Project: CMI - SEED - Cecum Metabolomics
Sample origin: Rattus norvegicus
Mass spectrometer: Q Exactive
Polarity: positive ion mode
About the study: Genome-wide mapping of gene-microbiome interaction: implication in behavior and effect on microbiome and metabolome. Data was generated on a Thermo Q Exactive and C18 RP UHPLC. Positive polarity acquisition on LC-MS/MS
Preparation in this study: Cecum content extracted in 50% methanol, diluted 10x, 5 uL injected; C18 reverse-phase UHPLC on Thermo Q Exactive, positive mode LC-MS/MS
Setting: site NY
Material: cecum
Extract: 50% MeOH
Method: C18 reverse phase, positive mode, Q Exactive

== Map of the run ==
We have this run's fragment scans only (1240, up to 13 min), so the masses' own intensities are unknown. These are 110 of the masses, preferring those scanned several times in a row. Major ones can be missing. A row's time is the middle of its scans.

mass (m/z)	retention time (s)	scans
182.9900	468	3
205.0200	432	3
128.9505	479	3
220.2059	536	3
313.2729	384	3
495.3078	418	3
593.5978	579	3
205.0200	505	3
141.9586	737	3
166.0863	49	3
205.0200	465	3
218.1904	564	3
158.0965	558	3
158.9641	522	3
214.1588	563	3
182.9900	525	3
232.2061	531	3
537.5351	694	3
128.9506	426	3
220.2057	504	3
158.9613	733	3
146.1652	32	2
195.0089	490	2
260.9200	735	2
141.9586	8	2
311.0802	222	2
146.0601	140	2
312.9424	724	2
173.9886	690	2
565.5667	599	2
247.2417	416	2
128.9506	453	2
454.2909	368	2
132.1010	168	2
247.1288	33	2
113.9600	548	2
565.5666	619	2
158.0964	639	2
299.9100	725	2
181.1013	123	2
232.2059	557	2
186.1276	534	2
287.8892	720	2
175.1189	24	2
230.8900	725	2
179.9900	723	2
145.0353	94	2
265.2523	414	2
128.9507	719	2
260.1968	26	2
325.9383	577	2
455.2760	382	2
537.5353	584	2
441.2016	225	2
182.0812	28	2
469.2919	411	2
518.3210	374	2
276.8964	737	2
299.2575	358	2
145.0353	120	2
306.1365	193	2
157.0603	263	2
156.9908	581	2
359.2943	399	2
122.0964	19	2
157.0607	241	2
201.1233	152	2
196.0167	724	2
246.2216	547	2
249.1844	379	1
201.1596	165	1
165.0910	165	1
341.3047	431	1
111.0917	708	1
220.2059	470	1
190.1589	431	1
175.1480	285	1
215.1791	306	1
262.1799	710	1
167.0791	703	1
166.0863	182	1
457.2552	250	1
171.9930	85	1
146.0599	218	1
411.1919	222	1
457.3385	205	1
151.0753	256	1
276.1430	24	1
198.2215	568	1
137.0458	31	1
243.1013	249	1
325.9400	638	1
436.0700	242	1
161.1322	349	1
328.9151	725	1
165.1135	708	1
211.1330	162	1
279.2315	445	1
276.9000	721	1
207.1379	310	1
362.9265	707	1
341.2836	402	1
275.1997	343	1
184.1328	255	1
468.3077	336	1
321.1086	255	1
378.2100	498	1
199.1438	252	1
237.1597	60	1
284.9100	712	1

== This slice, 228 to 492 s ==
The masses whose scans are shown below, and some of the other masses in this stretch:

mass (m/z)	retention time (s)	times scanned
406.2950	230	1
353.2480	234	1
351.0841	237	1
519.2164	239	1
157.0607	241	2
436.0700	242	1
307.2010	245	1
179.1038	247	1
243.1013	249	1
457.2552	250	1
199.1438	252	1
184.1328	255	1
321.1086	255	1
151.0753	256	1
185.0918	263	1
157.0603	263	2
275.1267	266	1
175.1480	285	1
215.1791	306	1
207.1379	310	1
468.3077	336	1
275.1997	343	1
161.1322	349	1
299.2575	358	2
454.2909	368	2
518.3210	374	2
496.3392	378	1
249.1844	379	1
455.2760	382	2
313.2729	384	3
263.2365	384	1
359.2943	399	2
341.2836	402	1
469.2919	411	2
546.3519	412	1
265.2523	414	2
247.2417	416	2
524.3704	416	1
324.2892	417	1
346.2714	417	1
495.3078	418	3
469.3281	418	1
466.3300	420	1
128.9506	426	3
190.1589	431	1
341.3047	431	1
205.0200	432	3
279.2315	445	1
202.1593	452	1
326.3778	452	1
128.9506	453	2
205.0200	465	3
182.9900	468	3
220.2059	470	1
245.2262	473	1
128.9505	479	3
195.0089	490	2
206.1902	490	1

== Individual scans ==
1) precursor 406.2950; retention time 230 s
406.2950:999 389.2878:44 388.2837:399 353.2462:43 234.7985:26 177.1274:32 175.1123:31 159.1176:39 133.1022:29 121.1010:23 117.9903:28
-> Ion C24H40NO4+, likely [M+H]+ of C24H39NO4; structure open.
Chance of each structure for C24H39NO4 [M+H]+: CC(CCC(=O)O)C1CCC2C3NC(=O)CC4CC(O)CCC4(C)C3CCC12C, p=14%; CC(CCC(=O)O)C1CCC2C3C(=NO)CC4CC(O)CCC4(C)C3CCC12C, p=10%; CC(CCC(=O)O)C1CCC2C3CCC4CC(O)CCC4(C)C3CC(=O)NC12C, p=4%; something else, p=72%
Peaks: 406.2950 C24H40NO4+ (precursor); 388.2837 C24H38NO3+ loss of H2O; 353.2462 C24H33O2+ loss of 2 H2O + NH3; 177.1274 C12H17O+; 175.1123 C12H15O+; 159.1176 C12H15+; 121.1010 C9H13+

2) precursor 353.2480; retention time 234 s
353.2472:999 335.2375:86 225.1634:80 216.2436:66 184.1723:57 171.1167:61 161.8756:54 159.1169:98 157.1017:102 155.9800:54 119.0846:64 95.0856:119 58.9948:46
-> Best ion formula, uncertain: C24H33O2+. This scan alone may not settle the call.
Peaks: 353.2472 C24H33O2+ (precursor); 335.2375 C24H31O+ loss of H2O; 225.1634 C17H21+; 171.1167 C13H15+; 159.1169 C12H15+; 157.1017 C12H13+; 119.0846 C9H11+; 95.0856 C7H11+

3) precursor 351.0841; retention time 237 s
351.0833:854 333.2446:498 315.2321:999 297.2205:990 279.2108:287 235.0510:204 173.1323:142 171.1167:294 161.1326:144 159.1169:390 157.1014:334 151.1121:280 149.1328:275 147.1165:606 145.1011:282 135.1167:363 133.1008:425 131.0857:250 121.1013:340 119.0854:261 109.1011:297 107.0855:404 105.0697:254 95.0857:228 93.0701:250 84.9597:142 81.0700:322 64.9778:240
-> Low-mass fragments fit 157.1014 C12H13+, 151.1121 C10H15O+, 149.1328 C11H17+, 147.1165 C11H15+, 145.1011 C11H13+, 135.1167 C10H15+, 133.1008 C10H13+, 131.0857 C10H11+, 121.1013 C9H13+, 119.0854 C9H11+, 109.1011 C8H13+, 107.0855 C8H11+, 105.0697 C8H9+, 95.0857 C7H11+, 93.0701 C7H9+, 81.0700 C6H9+. No formula scored well. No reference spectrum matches.

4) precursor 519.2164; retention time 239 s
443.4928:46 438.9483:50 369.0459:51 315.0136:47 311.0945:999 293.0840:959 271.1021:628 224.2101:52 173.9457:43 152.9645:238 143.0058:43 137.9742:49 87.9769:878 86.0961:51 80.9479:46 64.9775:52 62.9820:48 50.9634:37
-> Best ion formula, uncertain: C26H40KO6S+. This ion alone may not settle the call.
Peaks: 311.0945 C15H19O5S+; 293.0840 C15H17O4S+

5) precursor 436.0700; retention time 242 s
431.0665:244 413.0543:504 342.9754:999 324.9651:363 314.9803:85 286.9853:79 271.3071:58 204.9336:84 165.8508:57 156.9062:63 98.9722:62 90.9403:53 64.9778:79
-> Reads as inorganic or metal-containing ion.

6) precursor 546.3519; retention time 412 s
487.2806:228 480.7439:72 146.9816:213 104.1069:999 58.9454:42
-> Ion C26H54NNaO7P+, likely [M+Na]+ of C26H54NO7P; structure open. Likely class: Glycerophospholipids.
Peaks: 487.2806 C23H45NaO7P+ loss of C3H9N; 146.9816 C2H5NaO4P+; 104.1069 C5H14NO+

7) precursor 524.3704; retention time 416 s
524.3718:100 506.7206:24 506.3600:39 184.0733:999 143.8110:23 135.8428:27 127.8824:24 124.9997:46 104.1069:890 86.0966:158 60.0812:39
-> Appears at about the same time as scan 6, and together they fit one molecule, C26H54NO7P, as [M+Na]+ there and [M+H]+ here. LPC 18:0, C26H54NO7P, [M+H]+; lysophosphatidylcholine by its class-specific fragments.
Peaks: 524.3718 C26H55NO7P+ (precursor); 184.0733 C5H15NO4P+; 124.9997 C2H6O4P+; 104.1069 C5H14NO+; 86.0966 C5H12N+

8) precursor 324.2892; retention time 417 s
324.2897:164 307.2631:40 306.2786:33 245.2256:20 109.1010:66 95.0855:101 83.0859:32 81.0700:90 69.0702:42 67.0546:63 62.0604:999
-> [M+H]+ of NAE 18:2, C20H37NO2.
Peaks: 324.2897 C20H38NO2+ (precursor); 307.2631 C20H35O2+ loss of NH3; 109.1010 C8H13+; 95.0855 C7H11+; 81.0700 C6H9+; 69.0702 C5H9+; 67.0546 C5H7+; 62.0604 C2H8NO+

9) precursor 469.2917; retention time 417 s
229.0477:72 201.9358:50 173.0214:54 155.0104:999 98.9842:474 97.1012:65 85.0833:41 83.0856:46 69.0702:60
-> [M+H]+ of LPG O-16:1, C22H45O8P.
Peaks: 229.0477 C6H14O7P+; 173.0214 C3H10O6P+; 155.0104 C3H8O5P+; 98.9842 H4O4P+; 97.1012 C7H13+; 83.0856 C6H11+; 69.0702 C5H9+

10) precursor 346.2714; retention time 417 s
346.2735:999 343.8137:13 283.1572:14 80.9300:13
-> Appears at about the same time as scan 8, and the two masses fit one molecule, C20H37NO2, as [M+H]+ there and [M+Na]+ here. The ion is then C20H37NNaO2+.

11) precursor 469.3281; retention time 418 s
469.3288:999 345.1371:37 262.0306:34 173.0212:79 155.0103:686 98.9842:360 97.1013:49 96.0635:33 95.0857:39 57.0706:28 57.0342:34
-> Best ion formula, uncertain: C23H50O7P+.
Peaks: 469.3288 C23H50O7P+ (precursor); 173.0212 C3H10O6P+; 155.0103 C3H8O5P+; 98.9842 H4O4P+; 97.1013 C7H13+; 95.0857 C7H11+; 57.0706 C4H9+; 57.0342 C3H5O+

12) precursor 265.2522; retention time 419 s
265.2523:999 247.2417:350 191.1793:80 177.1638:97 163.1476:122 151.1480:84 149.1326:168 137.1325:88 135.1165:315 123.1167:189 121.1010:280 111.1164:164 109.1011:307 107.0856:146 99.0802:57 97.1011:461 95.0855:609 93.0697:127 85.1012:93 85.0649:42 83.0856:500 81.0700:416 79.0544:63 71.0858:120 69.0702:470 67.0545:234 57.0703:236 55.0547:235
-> Lipid FA 18:1 (C18H34O2, [M+H-H2O]+), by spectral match. The chain is known only by its carbons and double bonds. (fatty acid).
Peaks: 265.2523 C18H33O+ (precursor); 247.2417 C18H31+ loss of H2O; 191.1793 C14H23+ loss of C4H10O; 177.1638 C13H21+ loss of C5H12O; 163.1476 C12H19+; 151.1480 C11H19+; 149.1326 C11H17+; 137.1325 C10H17+; 135.1165 C10H15+; 123.1167 C9H15+; 121.1010 C9H13+; 111.1164 C8H15+; 109.1011 C8H13+; 107.0856 C8H11+; 99.0802 C6H11O+; 97.1011 C7H13+; 95.0855 C7H11+; 93.0697 C7H9+; 85.1012 C6H13+; 85.0649 C5H9O+; 83.0856 C6H11+; 81.0700 C6H9+; 79.0544 C6H7+; 71.0858 C5H11+; 69.0702 C5H9+; 67.0545 C5H7+; 57.0703 C4H9+; 55.0547 C4H7+

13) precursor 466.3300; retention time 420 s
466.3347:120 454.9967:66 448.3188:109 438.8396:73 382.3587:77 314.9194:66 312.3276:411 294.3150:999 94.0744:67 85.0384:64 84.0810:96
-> Ion C23H49NO6P+, likely [M+H]+ of C23H48NO6P; structure open. This scan alone may not settle the call.
Chance of each structure for C23H48NO6P [M+H]+: CCCCCCCCC=CCCCCCCCCNCCOP(=O)(O)OCC(O)CO (in silico), p=7%; something else, p=93%
Peaks: 448.3188 C23H47NO5P+ loss of H2O; 294.3150 C20H40N+; 84.0810 C5H10N+

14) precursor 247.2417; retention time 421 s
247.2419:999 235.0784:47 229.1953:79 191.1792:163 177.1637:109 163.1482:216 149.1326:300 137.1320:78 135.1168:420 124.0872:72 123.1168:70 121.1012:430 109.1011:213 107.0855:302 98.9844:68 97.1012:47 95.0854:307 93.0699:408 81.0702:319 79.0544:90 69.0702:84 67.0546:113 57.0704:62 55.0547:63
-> Appears at about the same time as scan 12, and the two masses fit one molecule, C18H34O2, as [M+H-H2O]+ there and [M+H-2H2O]+ here. So this ion is probably C18H31+.
Peaks: 247.2419 C18H31+ (precursor); 191.1792 C14H23+ loss of C4H8; 177.1637 C13H21+ loss of C5H10; 163.1482 C12H19+ loss of C6H12; 149.1326 C11H17+ loss of C7H14; 137.1320 C10H17+; 135.1168 C10H15+; 123.1168 C9H15+; 121.1012 C9H13+; 109.1011 C8H13+; 107.0855 C8H11+; 97.1012 C7H13+; 95.0854 C7H11+; 93.0699 C7H9+; 81.0702 C6H9+; 79.0544 C6H7+; 69.0702 C5H9+; 67.0546 C5H7+; 57.0704 C4H9+; 55.0547 C4H7+

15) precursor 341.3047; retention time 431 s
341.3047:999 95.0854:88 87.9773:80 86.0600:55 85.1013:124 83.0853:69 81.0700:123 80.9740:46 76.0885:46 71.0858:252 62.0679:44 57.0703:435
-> Likely the lipid MG 18:0 (C21H42O4, [M+H-H2O]+).
Peaks: 341.3047 C21H41O3+ (precursor); 95.0854 C7H11+; 85.1013 C6H13+; 83.0853 C6H11+; 81.0700 C6H9+; 71.0858 C5H11+; 57.0703 C4H9+

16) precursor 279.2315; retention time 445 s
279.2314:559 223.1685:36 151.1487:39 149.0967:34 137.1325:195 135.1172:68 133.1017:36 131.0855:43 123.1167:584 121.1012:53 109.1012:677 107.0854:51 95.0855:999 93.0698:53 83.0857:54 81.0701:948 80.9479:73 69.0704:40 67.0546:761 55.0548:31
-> Composition C18H31O2+; not identified further. Likely class: Fatty Acyls.
Peaks: 279.2314 C18H31O2+ (precursor); 137.1325 C10H17+; 135.1172 C10H15+; 131.0855 C10H11+; 123.1167 C9H15+; 121.1012 C9H13+; 109.1012 C8H13+; 107.0854 C8H11+; 95.0855 C7H11+; 93.0698 C7H9+; 83.0857 C6H11+; 81.0701 C6H9+; 69.0704 C5H9+; 67.0546 C5H7+

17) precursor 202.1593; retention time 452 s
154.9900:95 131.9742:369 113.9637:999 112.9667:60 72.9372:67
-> Reads as inorganic or metal-containing ion.

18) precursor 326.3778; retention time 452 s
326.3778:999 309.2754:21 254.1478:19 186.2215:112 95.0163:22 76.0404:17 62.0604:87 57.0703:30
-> Tentatively Didecyl-dimethylammonium, CCCCCCCCCC[N+](C)(C)CCCCCCCCCC or a related isomer (C22H48N, [M]+).

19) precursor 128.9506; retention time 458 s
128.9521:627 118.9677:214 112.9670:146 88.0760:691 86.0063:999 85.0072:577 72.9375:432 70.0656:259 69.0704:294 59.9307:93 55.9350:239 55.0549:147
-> Probably not a sample metabolite as such: iron adduct ion, FeC2H3NO2+. This scan alone may not settle the call.

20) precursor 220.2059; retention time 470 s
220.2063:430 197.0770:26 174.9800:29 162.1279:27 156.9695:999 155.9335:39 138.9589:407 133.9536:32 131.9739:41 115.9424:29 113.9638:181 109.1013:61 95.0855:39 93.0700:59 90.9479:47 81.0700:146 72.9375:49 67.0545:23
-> Reads as inorganic or metal-containing ion.

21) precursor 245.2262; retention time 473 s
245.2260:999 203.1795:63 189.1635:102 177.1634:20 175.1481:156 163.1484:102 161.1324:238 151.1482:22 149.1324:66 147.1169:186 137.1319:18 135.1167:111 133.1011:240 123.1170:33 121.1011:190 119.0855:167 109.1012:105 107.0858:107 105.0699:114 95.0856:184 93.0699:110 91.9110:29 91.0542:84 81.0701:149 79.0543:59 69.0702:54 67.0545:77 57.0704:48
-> Composition C18H29+; not identified further.
Peaks: 245.2260 C18H29+ (precursor); 203.1795 C15H23+ loss of C3H6; 189.1635 C14H21+ loss of C4H8; 177.1634 C13H21+ loss of C5H8; 175.1481 C13H19+ loss of C5H10; 163.1484 C12H19+ loss of C6H10; 161.1324 C12H17+ loss of C6H12; 151.1482 C11H19+ loss of C7H10; 149.1324 C11H17+ loss of C7H12; 147.1169 C11H15+ loss of C7H14; 137.1319 C10H17+; 135.1167 C10H15+; 133.1011 C10H13+; 123.1170 C9H15+; 121.1011 C9H13+; 119.0855 C9H11+; 109.1012 C8H13+; 107.0858 C8H11+; 105.0699 C8H9+; 95.0856 C7H11+; 93.0699 C7H9+; 91.0542 C7H7+; 81.0701 C6H9+; 79.0543 C6H7+; 69.0702 C5H9+; 67.0545 C5H7+; 57.0704 C4H9+

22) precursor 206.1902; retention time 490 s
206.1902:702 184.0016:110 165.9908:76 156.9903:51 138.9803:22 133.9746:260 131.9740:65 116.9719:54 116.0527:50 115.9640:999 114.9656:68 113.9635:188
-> Best ion formula, uncertain: C14H24N+. This ion alone may not settle the call. Some main peaks are unassigned, so the spectrum may be mixed.

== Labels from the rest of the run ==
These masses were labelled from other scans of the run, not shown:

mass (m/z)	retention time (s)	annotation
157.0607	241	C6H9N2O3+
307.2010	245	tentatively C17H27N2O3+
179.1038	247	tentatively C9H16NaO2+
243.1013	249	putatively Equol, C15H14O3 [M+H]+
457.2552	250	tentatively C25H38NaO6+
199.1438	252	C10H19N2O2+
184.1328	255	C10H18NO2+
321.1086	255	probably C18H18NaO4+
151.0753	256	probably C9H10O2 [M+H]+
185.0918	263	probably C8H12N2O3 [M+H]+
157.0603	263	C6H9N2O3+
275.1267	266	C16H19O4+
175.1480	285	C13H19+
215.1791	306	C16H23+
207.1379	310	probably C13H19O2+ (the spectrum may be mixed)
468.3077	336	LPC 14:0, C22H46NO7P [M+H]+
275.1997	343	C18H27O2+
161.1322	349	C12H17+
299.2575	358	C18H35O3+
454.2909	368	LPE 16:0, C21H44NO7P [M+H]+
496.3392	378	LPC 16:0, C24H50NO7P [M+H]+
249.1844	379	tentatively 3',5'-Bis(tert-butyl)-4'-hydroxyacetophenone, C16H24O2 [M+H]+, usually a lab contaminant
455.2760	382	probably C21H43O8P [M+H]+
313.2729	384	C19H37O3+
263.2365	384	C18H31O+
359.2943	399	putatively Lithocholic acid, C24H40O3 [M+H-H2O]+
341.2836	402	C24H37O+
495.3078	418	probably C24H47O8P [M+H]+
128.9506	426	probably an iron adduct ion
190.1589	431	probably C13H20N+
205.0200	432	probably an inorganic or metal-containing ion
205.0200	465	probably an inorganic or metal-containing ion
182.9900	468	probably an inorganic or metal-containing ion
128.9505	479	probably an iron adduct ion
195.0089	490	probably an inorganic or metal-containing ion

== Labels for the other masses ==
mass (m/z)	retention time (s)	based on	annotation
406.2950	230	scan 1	probably C24H39NO4 [M+H]+
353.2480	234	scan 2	tentatively C24H33O2+
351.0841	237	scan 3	no label
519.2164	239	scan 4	tentatively C26H40KO6S+
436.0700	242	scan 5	probably an inorganic or metal-containing ion
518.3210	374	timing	probably [M+Na]+ of the molecule that gives 496.3392 (LPC 16:0)
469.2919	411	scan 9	LPG O-16:1, C22H45O8P [M+H]+
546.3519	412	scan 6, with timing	probably [M+Na]+ of the molecule that gives 524.3704 (LPC 18:0)
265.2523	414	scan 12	putatively FA 18:1, C18H34O2 [M+H-H2O]+
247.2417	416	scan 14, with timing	probably [M+H-2H2O]+ of the molecule that gives 265.2523 (putatively FA 18:1)
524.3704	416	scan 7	LPC 18:0, C26H54NO7P [M+H]+
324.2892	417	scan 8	NAE 18:2, C20H37NO2 [M+H]+
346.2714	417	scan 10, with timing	probably [M+Na]+ of the molecule that gives 324.2892 (NAE 18:2)
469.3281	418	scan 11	tentatively C23H50O7P+
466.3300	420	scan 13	probably C23H48NO6P [M+H]+
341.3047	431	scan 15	likely MG 18:0, C21H42O4 [M+H-H2O]+
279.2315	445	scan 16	C18H31O2+
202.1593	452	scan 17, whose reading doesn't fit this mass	no label
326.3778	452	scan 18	tentatively Didecyl-dimethylammonium or an isomer, C22H48N [M]+, usually a lab contaminant
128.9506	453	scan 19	probably an iron adduct ion
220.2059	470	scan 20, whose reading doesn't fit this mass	no label
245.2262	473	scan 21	C18H29+
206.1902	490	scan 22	tentatively C14H24N+ (the spectrum may be mixed)

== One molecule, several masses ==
- At 378 s, 2 masses probably come from one molecule, LPC 16:0 (C24H50NO7P): 496.3392 [M+H]+ and 518.3210 [M+Na]+.
- At 414 s, 2 masses probably come from one molecule, putatively FA 18:1 (C18H34O2): 265.2523 [M+H-H2O]+ and 247.2417 [M+H-2H2O]+.
- At 416 s, 2 masses probably come from one molecule, LPC 18:0 (C26H54NO7P): 524.3704 [M+H]+ and 546.3519 [M+Na]+.
- At 417 s, 2 masses probably come from one molecule, NAE 18:2 (C20H37NO2): 324.2892 [M+H]+ and 346.2714 [M+Na]+.